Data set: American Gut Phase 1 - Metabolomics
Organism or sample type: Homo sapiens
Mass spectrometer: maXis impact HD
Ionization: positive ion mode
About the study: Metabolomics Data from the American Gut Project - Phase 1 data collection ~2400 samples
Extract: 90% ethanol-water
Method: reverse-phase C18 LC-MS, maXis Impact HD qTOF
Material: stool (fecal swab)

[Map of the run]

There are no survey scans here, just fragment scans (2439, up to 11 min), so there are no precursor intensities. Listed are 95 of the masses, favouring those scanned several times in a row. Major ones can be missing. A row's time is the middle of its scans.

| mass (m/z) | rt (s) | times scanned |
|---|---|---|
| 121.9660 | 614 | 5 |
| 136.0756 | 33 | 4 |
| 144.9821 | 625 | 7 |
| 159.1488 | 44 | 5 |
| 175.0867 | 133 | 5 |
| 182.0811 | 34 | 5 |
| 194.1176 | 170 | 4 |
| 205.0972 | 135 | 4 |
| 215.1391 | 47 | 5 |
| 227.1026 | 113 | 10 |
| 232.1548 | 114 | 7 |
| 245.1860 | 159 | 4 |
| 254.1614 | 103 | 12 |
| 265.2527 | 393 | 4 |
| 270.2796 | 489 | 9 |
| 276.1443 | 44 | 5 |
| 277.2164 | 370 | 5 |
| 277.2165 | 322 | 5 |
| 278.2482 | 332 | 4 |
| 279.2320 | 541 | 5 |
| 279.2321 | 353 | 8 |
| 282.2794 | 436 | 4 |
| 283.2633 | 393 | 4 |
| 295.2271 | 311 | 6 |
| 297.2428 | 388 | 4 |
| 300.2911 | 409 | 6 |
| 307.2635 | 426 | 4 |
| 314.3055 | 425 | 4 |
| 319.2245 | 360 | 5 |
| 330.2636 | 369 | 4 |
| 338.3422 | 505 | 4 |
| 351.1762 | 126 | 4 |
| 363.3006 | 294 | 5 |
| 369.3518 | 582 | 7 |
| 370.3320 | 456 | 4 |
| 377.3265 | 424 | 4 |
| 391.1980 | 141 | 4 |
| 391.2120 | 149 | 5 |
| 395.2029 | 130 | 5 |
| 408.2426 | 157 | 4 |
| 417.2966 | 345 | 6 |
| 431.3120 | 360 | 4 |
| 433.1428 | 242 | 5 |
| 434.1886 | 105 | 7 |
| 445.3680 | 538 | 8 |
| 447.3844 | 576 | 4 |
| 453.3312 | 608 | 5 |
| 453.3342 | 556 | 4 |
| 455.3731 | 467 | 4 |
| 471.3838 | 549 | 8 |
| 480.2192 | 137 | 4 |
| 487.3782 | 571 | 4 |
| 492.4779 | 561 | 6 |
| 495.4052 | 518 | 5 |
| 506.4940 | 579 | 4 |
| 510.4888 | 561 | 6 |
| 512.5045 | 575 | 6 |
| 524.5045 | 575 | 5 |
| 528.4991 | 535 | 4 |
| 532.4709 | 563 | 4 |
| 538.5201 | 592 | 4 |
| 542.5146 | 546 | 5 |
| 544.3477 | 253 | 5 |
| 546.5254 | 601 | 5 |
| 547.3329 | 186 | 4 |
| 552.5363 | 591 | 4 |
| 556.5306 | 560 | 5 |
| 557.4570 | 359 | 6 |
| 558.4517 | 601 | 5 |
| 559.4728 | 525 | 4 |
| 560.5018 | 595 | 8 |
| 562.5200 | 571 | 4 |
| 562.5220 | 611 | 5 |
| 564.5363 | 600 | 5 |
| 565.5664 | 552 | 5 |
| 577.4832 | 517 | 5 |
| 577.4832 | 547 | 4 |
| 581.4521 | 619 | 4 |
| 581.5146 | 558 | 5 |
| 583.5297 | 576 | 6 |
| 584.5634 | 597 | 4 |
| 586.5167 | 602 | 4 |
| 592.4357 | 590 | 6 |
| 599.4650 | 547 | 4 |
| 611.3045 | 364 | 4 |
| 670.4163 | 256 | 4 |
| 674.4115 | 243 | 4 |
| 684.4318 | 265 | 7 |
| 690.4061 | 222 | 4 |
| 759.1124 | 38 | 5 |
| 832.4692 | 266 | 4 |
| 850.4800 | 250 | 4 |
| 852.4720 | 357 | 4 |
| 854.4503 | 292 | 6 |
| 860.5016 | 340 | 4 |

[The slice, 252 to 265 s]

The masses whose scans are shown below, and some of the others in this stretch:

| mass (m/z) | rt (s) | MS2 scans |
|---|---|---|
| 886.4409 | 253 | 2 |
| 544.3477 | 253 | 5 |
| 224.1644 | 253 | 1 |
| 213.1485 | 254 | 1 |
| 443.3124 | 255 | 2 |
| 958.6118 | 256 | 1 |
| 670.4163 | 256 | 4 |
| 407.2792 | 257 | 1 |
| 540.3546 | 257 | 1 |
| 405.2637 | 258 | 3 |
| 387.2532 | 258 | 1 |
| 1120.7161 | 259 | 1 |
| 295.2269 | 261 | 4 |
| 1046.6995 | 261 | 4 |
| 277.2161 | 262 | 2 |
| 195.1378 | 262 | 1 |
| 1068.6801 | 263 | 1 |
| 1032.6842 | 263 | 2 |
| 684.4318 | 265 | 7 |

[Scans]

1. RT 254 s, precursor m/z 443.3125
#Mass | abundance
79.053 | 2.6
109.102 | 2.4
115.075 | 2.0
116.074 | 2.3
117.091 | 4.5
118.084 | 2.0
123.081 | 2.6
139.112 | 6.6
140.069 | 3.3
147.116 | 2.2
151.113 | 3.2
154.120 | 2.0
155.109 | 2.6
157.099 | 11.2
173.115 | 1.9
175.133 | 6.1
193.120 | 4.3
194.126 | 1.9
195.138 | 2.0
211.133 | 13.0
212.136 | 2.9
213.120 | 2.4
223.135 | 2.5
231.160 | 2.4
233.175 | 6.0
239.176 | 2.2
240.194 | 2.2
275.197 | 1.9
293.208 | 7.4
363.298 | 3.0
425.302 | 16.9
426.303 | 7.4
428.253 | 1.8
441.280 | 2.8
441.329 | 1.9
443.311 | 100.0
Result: Tentative composition C26H44NaO4+. (p = 0.53).
Assigned peaks:
m/z 109.102 C8H13+
m/z 115.075 C6H11O2+
m/z 117.091 C6H13O2+
m/z 139.112 C9H15O+
m/z 147.116 C11H15+
m/z 175.133 C9H19O3+
m/z 193.120 C10H18NaO2+
m/z 195.138 C12H19O2+
m/z 211.133 C12H19O3+
m/z 233.175 C12H25O4+
m/z 275.197 C16H28NaO2+
m/z 293.208 C16H30NaO3+
m/z 425.302 C26H42NaO3+
m/z 443.311 C26H44NaO4+ precursor

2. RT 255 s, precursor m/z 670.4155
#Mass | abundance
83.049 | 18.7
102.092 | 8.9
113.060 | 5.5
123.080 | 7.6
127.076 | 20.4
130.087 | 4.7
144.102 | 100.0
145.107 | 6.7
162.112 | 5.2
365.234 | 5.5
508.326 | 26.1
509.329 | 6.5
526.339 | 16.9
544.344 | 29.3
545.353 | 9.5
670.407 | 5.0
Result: Composition C35H60NO11+; not identified further. (p = 0.99). Likely class: Organooxygen compounds.
Assigned peaks:
m/z 83.049 C5H7O+
m/z 102.092 C5H12NO+
m/z 113.060 C6H9O2+
m/z 123.080 C8H11O+
m/z 144.102 C7H14NO2+
m/z 162.112 C7H16NO3+
m/z 508.326 C28H46NO7+
m/z 526.339 C28H48NO8+
m/z 670.407 C35H60NO11+ precursor

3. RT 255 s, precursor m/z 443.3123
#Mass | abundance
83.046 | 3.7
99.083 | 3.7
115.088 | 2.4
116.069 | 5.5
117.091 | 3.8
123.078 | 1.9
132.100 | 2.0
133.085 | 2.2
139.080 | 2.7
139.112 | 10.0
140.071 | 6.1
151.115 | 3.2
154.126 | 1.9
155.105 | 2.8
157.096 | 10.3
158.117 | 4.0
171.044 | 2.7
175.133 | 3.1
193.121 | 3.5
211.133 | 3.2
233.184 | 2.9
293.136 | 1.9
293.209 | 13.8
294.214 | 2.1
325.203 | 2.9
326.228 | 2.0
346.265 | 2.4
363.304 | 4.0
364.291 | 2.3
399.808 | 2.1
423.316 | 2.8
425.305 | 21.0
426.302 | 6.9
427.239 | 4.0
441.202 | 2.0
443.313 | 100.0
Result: Fragments with one fitting formula: 158.117 C8H16NO2+, 117.091 C6H13O2+.

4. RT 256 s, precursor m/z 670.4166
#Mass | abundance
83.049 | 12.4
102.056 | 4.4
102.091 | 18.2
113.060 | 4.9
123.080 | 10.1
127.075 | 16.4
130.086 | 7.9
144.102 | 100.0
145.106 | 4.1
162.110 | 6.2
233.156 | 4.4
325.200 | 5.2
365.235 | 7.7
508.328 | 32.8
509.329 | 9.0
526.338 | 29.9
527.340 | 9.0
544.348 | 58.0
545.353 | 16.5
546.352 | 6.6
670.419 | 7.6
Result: Composition C35H60NO11+; not identified further. (p = 0.99). Likely class: Organooxygen compounds.
Assigned peaks:
m/z 83.049 C5H7O+
m/z 102.091 C5H12NO+
m/z 113.060 C6H9O2+
m/z 123.080 C8H11O+
m/z 127.075 C7H11O2+
m/z 130.086 C6H12NO2+
m/z 144.102 C7H14NO2+
m/z 325.200 C18H29O5+
m/z 526.338 C28H48NO8+
m/z 544.348 C28H50NO9+
m/z 670.419 C35H60NO11+ precursor

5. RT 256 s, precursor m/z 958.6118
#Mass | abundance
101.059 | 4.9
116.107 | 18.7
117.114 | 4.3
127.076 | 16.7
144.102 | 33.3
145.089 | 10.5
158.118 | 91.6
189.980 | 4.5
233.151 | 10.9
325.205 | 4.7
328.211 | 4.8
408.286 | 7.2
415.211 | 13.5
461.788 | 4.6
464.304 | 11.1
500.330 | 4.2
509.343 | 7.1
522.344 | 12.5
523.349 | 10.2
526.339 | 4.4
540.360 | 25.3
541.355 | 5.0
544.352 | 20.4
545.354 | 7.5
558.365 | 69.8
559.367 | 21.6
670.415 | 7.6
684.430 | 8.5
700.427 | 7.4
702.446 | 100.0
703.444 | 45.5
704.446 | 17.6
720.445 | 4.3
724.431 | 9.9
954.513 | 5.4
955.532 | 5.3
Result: Fragments with one fitting formula: 158.118 C8H16NO2+, 144.102 C7H14NO2+, 127.076 C7H11O2+, 116.107 C6H14NO+.

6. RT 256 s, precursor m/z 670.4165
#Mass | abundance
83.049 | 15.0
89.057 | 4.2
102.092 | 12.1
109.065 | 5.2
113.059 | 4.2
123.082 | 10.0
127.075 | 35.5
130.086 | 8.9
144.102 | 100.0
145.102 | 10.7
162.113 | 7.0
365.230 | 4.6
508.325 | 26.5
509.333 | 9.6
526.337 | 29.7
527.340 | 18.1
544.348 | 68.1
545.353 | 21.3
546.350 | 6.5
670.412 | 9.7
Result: Composition C35H60NO11+; not identified further. (p = 0.99). Likely class: Organooxygen compounds.
Assigned peaks:
m/z 83.049 C5H7O+
m/z 109.065 C7H9O+
m/z 113.059 C6H9O2+
m/z 127.075 C7H11O2+
m/z 130.086 C6H12NO2+
m/z 144.102 C7H14NO2+
m/z 365.230 C21H33O5+
m/z 508.325 C28H46NO7+
m/z 526.337 C28H48NO8+
m/z 527.340 C25H51O11+
m/z 544.348 C28H50NO9+
m/z 670.412 C35H60NO11+ precursor

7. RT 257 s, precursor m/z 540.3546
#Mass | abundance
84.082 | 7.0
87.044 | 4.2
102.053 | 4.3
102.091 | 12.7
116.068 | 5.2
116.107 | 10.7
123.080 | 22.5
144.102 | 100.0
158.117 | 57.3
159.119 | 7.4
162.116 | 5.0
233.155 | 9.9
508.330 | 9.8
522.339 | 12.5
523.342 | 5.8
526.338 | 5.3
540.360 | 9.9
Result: Fragments with one fitting formula: 158.117 C8H16NO2+, 144.102 C7H14NO2+, 116.107 C6H14NO+, 102.091 C5H12NO+.

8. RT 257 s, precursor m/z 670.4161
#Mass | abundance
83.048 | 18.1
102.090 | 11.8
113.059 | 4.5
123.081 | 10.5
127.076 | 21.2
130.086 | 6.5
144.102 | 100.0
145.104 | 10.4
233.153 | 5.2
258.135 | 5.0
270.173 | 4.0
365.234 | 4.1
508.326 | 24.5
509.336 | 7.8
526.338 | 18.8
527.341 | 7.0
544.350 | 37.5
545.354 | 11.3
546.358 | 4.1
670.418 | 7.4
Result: Composition C35H60NO11+; not identified further. (p = 0.99). Likely class: Organooxygen compounds.
Assigned peaks:
m/z 83.048 C5H7O+
m/z 113.059 C6H9O2+
m/z 123.081 C8H11O+
m/z 130.086 C6H12NO2+
m/z 144.102 C7H14NO2+
m/z 233.153 C15H21O2+
m/z 508.326 C28H46NO7+
m/z 526.338 C28H48NO8+
m/z 670.418 C35H60NO11+ precursor

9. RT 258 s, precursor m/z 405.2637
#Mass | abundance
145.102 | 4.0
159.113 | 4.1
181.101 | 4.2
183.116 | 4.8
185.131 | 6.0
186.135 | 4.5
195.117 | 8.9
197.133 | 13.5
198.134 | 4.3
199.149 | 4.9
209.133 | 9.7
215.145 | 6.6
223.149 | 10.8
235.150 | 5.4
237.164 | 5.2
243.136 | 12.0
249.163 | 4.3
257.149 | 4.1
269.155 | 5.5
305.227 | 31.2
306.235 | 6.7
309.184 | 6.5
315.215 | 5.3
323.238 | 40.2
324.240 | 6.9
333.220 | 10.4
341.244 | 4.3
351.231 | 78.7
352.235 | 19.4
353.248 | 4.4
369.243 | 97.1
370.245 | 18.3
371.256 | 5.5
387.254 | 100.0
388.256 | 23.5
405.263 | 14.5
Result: Likely formula C24H36O5 ([M+H]+, ion C24H37O5+). (p = 0.96). Likely class: Steroids and steroid derivatives.
Assigned peaks:
m/z 145.102 C11H13+
m/z 181.101 C14H13+
m/z 183.116 C14H15+
m/z 185.131 C14H17+
m/z 195.117 C15H15+
m/z 197.133 C15H17+
m/z 209.133 C16H17+
m/z 305.227 C23H29+
m/z 309.184 C21H25O2+
m/z 315.215 C17H31O5+
m/z 333.220 C24H29O+
m/z 351.231 C24H31O2+
m/z 369.243 C24H33O3+
m/z 387.254 C24H35O4+
m/z 405.263 C24H37O5+ precursor
Candidates for C24H36O5 [M+H]+, with the chance of each:
0.19 7beta-hydroxy-3,12-dioxo-5beta-cholan-24-oate, CC(CCC(=O)O)C1CCC2C3C(O)CC4CC(=O)CCC4(C)C3CC(=O)C12C
0.05 3alpha-Hydroxy-1,7-dioxo-5beta-cholan-24-oic Acid, CC(CCC(=O)O)C1CCC2C3C(=O)CC4CC(O)CC(=O)C4(C)C3CCC12C
0.05 6,7-diketolithocholic acid, CC(CCC(=O)O)C1CCC2C3C(=O)C(=O)C4CC(O)CCC4(C)C3CCC12C
0.03 2beta,3beta-Dihydroxy-6-oxo-5alpha-chol-7-en-24-oic acid, CC(CCC(=O)O)C1CCC2C3=CC(=O)C4CC(O)C(O)CC4(C)C3CCC21C
0.68 other

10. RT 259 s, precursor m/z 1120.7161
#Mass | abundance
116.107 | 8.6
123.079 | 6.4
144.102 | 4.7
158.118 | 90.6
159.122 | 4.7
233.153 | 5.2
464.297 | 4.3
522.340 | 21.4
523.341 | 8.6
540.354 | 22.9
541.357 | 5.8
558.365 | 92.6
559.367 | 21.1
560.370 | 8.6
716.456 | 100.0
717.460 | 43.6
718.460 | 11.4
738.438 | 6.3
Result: Fragments with one fitting formula: 158.118 C8H16NO2+, 116.107 C6H14NO+.

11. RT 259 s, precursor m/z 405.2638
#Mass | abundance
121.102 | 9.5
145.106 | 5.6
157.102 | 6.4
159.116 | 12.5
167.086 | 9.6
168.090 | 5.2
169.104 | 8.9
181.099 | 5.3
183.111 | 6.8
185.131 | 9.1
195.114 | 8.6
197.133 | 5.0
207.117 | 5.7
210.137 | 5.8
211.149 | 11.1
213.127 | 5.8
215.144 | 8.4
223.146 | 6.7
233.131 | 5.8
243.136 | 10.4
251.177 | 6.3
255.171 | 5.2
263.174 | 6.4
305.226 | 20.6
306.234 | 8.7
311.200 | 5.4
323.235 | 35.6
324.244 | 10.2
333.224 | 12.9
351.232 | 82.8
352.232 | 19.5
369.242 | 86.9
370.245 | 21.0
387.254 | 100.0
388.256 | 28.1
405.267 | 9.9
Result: Likely formula C24H36O5 ([M+H]+, ion C24H37O5+). (p = 0.95). Likely class: Steroids and steroid derivatives.
Assigned peaks:
m/z 159.116 C12H15+
m/z 167.086 C13H11+
m/z 197.133 C15H17+
m/z 207.117 C16H15+
m/z 213.127 C15H17O+
m/z 305.226 C23H29+
m/z 311.200 C21H27O2+
m/z 323.235 C23H31O+
m/z 324.244 C23H32O+•
m/z 351.232 C24H31O2+
m/z 369.242 C24H33O3+
m/z 387.254 C24H35O4+
m/z 405.267 C24H37O5+ precursor
Candidates for C24H36O5 [M+H]+, with the chance of each:
0.19 7beta-hydroxy-3,12-dioxo-5beta-cholan-24-oate, CC(CCC(=O)O)C1CCC2C3C(O)CC4CC(=O)CCC4(C)C3CC(=O)C12C
0.05 3alpha-Hydroxy-1,7-dioxo-5beta-cholan-24-oic Acid, CC(CCC(=O)O)C1CCC2C3C(=O)CC4CC(O)CC(=O)C4(C)C3CCC12C
0.05 6,7-diketolithocholic acid, CC(CCC(=O)O)C1CCC2C3C(=O)C(=O)C4CC(O)CCC4(C)C3CCC12C
0.03 2beta,3beta-Dihydroxy-6-oxo-5alpha-chol-7-en-24-oic acid, CC(CCC(=O)O)C1CCC2C3=CC(=O)C4CC(O)C(O)CC4(C)C3CCC21C
0.68 other

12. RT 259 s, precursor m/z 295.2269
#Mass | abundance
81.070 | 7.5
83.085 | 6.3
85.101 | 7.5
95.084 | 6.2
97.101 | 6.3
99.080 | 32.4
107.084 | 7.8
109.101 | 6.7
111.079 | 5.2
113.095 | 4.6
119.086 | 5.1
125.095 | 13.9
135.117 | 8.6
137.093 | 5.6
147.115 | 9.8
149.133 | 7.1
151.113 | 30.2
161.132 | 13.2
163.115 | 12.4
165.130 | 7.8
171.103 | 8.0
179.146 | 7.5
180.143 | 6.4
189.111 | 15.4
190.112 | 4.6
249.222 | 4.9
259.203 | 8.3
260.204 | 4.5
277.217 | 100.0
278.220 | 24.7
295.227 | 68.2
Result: Composition C18H31O3+; not identified further. (p = 1.00).
Assigned peaks:
m/z 81.070 C6H9+
m/z 83.085 C6H11+
m/z 85.101 C6H13+
m/z 95.084 C7H11+
m/z 97.101 C7H13+
m/z 99.080 C6H11O+
m/z 107.084 C8H11+
m/z 109.101 C8H13+
m/z 113.095 C7H13O+
m/z 119.086 C9H11+
m/z 135.117 C10H15+
m/z 149.133 C11H17+
m/z 161.132 C12H17+
m/z 277.217 C18H29O2+
m/z 295.227 C18H31O3+ precursor

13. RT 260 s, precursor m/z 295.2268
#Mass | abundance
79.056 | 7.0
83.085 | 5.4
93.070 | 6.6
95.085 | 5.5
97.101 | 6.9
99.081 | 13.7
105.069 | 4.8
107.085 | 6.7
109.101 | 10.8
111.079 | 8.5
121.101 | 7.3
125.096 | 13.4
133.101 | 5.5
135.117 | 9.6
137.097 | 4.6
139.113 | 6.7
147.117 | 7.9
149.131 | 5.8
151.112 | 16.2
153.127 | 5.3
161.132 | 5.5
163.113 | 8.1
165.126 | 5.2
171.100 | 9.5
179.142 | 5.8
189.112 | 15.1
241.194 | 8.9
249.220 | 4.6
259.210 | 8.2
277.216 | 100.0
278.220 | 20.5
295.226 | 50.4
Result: Composition C18H31O3+; not identified further. (p = 1.00).
Assigned peaks:
m/z 83.085 C6H11+
m/z 93.070 C7H9+
m/z 95.085 C7H11+
m/z 97.101 C7H13+
m/z 99.081 C6H11O+
m/z 105.069 C8H9+
m/z 107.085 C8H11+
m/z 109.101 C8H13+
m/z 111.079 C7H11O+
m/z 121.101 C9H13+
m/z 125.096 C8H13O+
m/z 133.101 C10H13+
m/z 135.117 C10H15+
m/z 137.097 C9H13O+
m/z 147.117 C11H15+
m/z 149.131 C11H17+
m/z 153.127 C10H17O+
m/z 161.132 C12H17+
m/z 165.126 C11H17O+
m/z 179.142 C12H19O+
m/z 241.194 C18H25+
m/z 249.220 C17H29O+
m/z 277.216 C18H29O2+
m/z 295.226 C18H31O3+ precursor

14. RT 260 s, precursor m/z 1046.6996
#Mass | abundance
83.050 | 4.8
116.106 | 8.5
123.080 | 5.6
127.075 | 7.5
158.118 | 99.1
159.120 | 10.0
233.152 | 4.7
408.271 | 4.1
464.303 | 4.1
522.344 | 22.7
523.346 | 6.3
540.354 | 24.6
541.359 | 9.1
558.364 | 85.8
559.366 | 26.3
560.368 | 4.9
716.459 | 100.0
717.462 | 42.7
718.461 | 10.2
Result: Fragments with one fitting formula: 158.118 C8H16NO2+, 127.075 C7H11O2+, 123.080 C8H11O+.

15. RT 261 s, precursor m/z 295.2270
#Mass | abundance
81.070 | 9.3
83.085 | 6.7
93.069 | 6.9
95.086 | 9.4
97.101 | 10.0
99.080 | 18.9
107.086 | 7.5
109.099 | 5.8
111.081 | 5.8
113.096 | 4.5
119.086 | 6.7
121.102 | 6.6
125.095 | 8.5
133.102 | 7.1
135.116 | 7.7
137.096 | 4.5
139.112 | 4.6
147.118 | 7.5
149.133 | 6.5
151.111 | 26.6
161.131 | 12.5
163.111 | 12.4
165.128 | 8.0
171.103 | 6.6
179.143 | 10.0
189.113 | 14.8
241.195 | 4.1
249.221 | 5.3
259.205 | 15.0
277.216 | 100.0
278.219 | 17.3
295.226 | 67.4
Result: Composition C18H31O3+; not identified further. (p = 1.00). Likely class: Fatty Acyls.
Assigned peaks:
m/z 81.070 C6H9+
m/z 83.085 C6H11+
m/z 93.069 C7H9+
m/z 95.086 C7H11+
m/z 97.101 C7H13+
m/z 99.080 C6H11O+
m/z 107.086 C8H11+
m/z 111.081 C7H11O+
m/z 113.096 C7H13O+
m/z 119.086 C9H11+
m/z 121.102 C9H13+
m/z 125.095 C8H13O+
m/z 133.102 C10H13+
m/z 135.116 C10H15+
m/z 137.096 C9H13O+
m/z 139.112 C9H15O+
m/z 149.133 C11H17+
m/z 151.111 C10H15O+
m/z 163.111 C11H15O+
m/z 179.143 C12H19O+
m/z 241.195 C18H25+
m/z 249.221 C17H29O+
m/z 259.205 C18H27O+
m/z 277.216 C18H29O2+
m/z 295.226 C18H31O3+ precursor

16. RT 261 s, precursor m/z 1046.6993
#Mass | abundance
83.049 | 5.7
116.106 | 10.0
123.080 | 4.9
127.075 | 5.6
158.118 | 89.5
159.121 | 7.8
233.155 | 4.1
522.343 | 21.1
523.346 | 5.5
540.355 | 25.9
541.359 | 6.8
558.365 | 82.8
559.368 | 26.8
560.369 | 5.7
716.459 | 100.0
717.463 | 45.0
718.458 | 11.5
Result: Fragments with one fitting formula: 158.118 C8H16NO2+, 83.049 C5H7O+.

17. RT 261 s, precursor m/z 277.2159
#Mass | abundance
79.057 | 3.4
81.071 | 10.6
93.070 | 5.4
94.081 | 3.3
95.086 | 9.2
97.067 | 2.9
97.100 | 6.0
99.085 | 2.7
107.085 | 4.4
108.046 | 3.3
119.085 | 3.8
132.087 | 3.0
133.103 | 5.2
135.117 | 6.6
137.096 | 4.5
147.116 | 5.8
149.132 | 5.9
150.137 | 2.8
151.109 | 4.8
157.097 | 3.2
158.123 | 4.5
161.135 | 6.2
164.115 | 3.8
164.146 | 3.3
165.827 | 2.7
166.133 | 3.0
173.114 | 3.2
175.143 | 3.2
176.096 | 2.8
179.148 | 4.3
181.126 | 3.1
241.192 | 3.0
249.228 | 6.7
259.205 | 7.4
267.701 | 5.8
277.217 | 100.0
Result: Composition C18H29O2+; not identified further.

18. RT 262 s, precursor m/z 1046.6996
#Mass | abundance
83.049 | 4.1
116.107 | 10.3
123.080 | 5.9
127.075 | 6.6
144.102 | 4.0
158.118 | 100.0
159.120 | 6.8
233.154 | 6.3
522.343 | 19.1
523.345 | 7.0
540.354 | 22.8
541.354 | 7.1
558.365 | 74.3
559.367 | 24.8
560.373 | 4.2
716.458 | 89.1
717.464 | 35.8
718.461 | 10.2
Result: Fragments with one fitting formula: 158.118 C8H16NO2+, 116.107 C6H14NO+.

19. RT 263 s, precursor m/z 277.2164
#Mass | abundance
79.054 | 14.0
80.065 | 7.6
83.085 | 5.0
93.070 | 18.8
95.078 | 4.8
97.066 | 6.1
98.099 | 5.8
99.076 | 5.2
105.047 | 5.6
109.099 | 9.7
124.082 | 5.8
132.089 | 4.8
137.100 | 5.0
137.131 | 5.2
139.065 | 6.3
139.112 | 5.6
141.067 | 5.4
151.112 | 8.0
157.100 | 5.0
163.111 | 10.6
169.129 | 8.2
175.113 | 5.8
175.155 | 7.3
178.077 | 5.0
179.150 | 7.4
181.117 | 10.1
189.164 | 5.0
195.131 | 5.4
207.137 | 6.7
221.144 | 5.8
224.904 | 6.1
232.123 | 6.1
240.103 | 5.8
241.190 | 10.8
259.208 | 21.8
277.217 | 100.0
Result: Composition C18H29O2+; not identified further.

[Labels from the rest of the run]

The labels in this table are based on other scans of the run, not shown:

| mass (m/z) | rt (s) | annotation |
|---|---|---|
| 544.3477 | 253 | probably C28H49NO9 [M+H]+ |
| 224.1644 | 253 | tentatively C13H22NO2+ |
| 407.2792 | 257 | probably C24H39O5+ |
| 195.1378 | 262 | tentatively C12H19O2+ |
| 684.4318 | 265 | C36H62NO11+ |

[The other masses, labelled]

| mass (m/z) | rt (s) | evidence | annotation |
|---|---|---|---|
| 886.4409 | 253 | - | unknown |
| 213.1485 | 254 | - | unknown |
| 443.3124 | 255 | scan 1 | tentatively C26H44NaO4+ |
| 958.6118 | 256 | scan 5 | unknown |
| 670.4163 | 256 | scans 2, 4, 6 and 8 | C35H60NO11+ |
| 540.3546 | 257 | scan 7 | unknown |
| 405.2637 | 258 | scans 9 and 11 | probably C24H36O5 [M+H]+ |
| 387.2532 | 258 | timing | probably [M+H-H2O]+ of the molecule that gives 405.2637 (C24H36O5) |
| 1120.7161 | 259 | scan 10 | unknown |
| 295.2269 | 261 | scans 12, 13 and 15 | C18H31O3+ |
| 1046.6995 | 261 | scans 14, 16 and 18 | unknown |
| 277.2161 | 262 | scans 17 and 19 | probably C18H29O2+ |
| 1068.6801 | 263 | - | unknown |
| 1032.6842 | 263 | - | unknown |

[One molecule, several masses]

- At 258 s, 2 masses probably come from one molecule, C24H36O5: 405.2637 [M+H]+ and 387.2532 [M+H-H2O]+.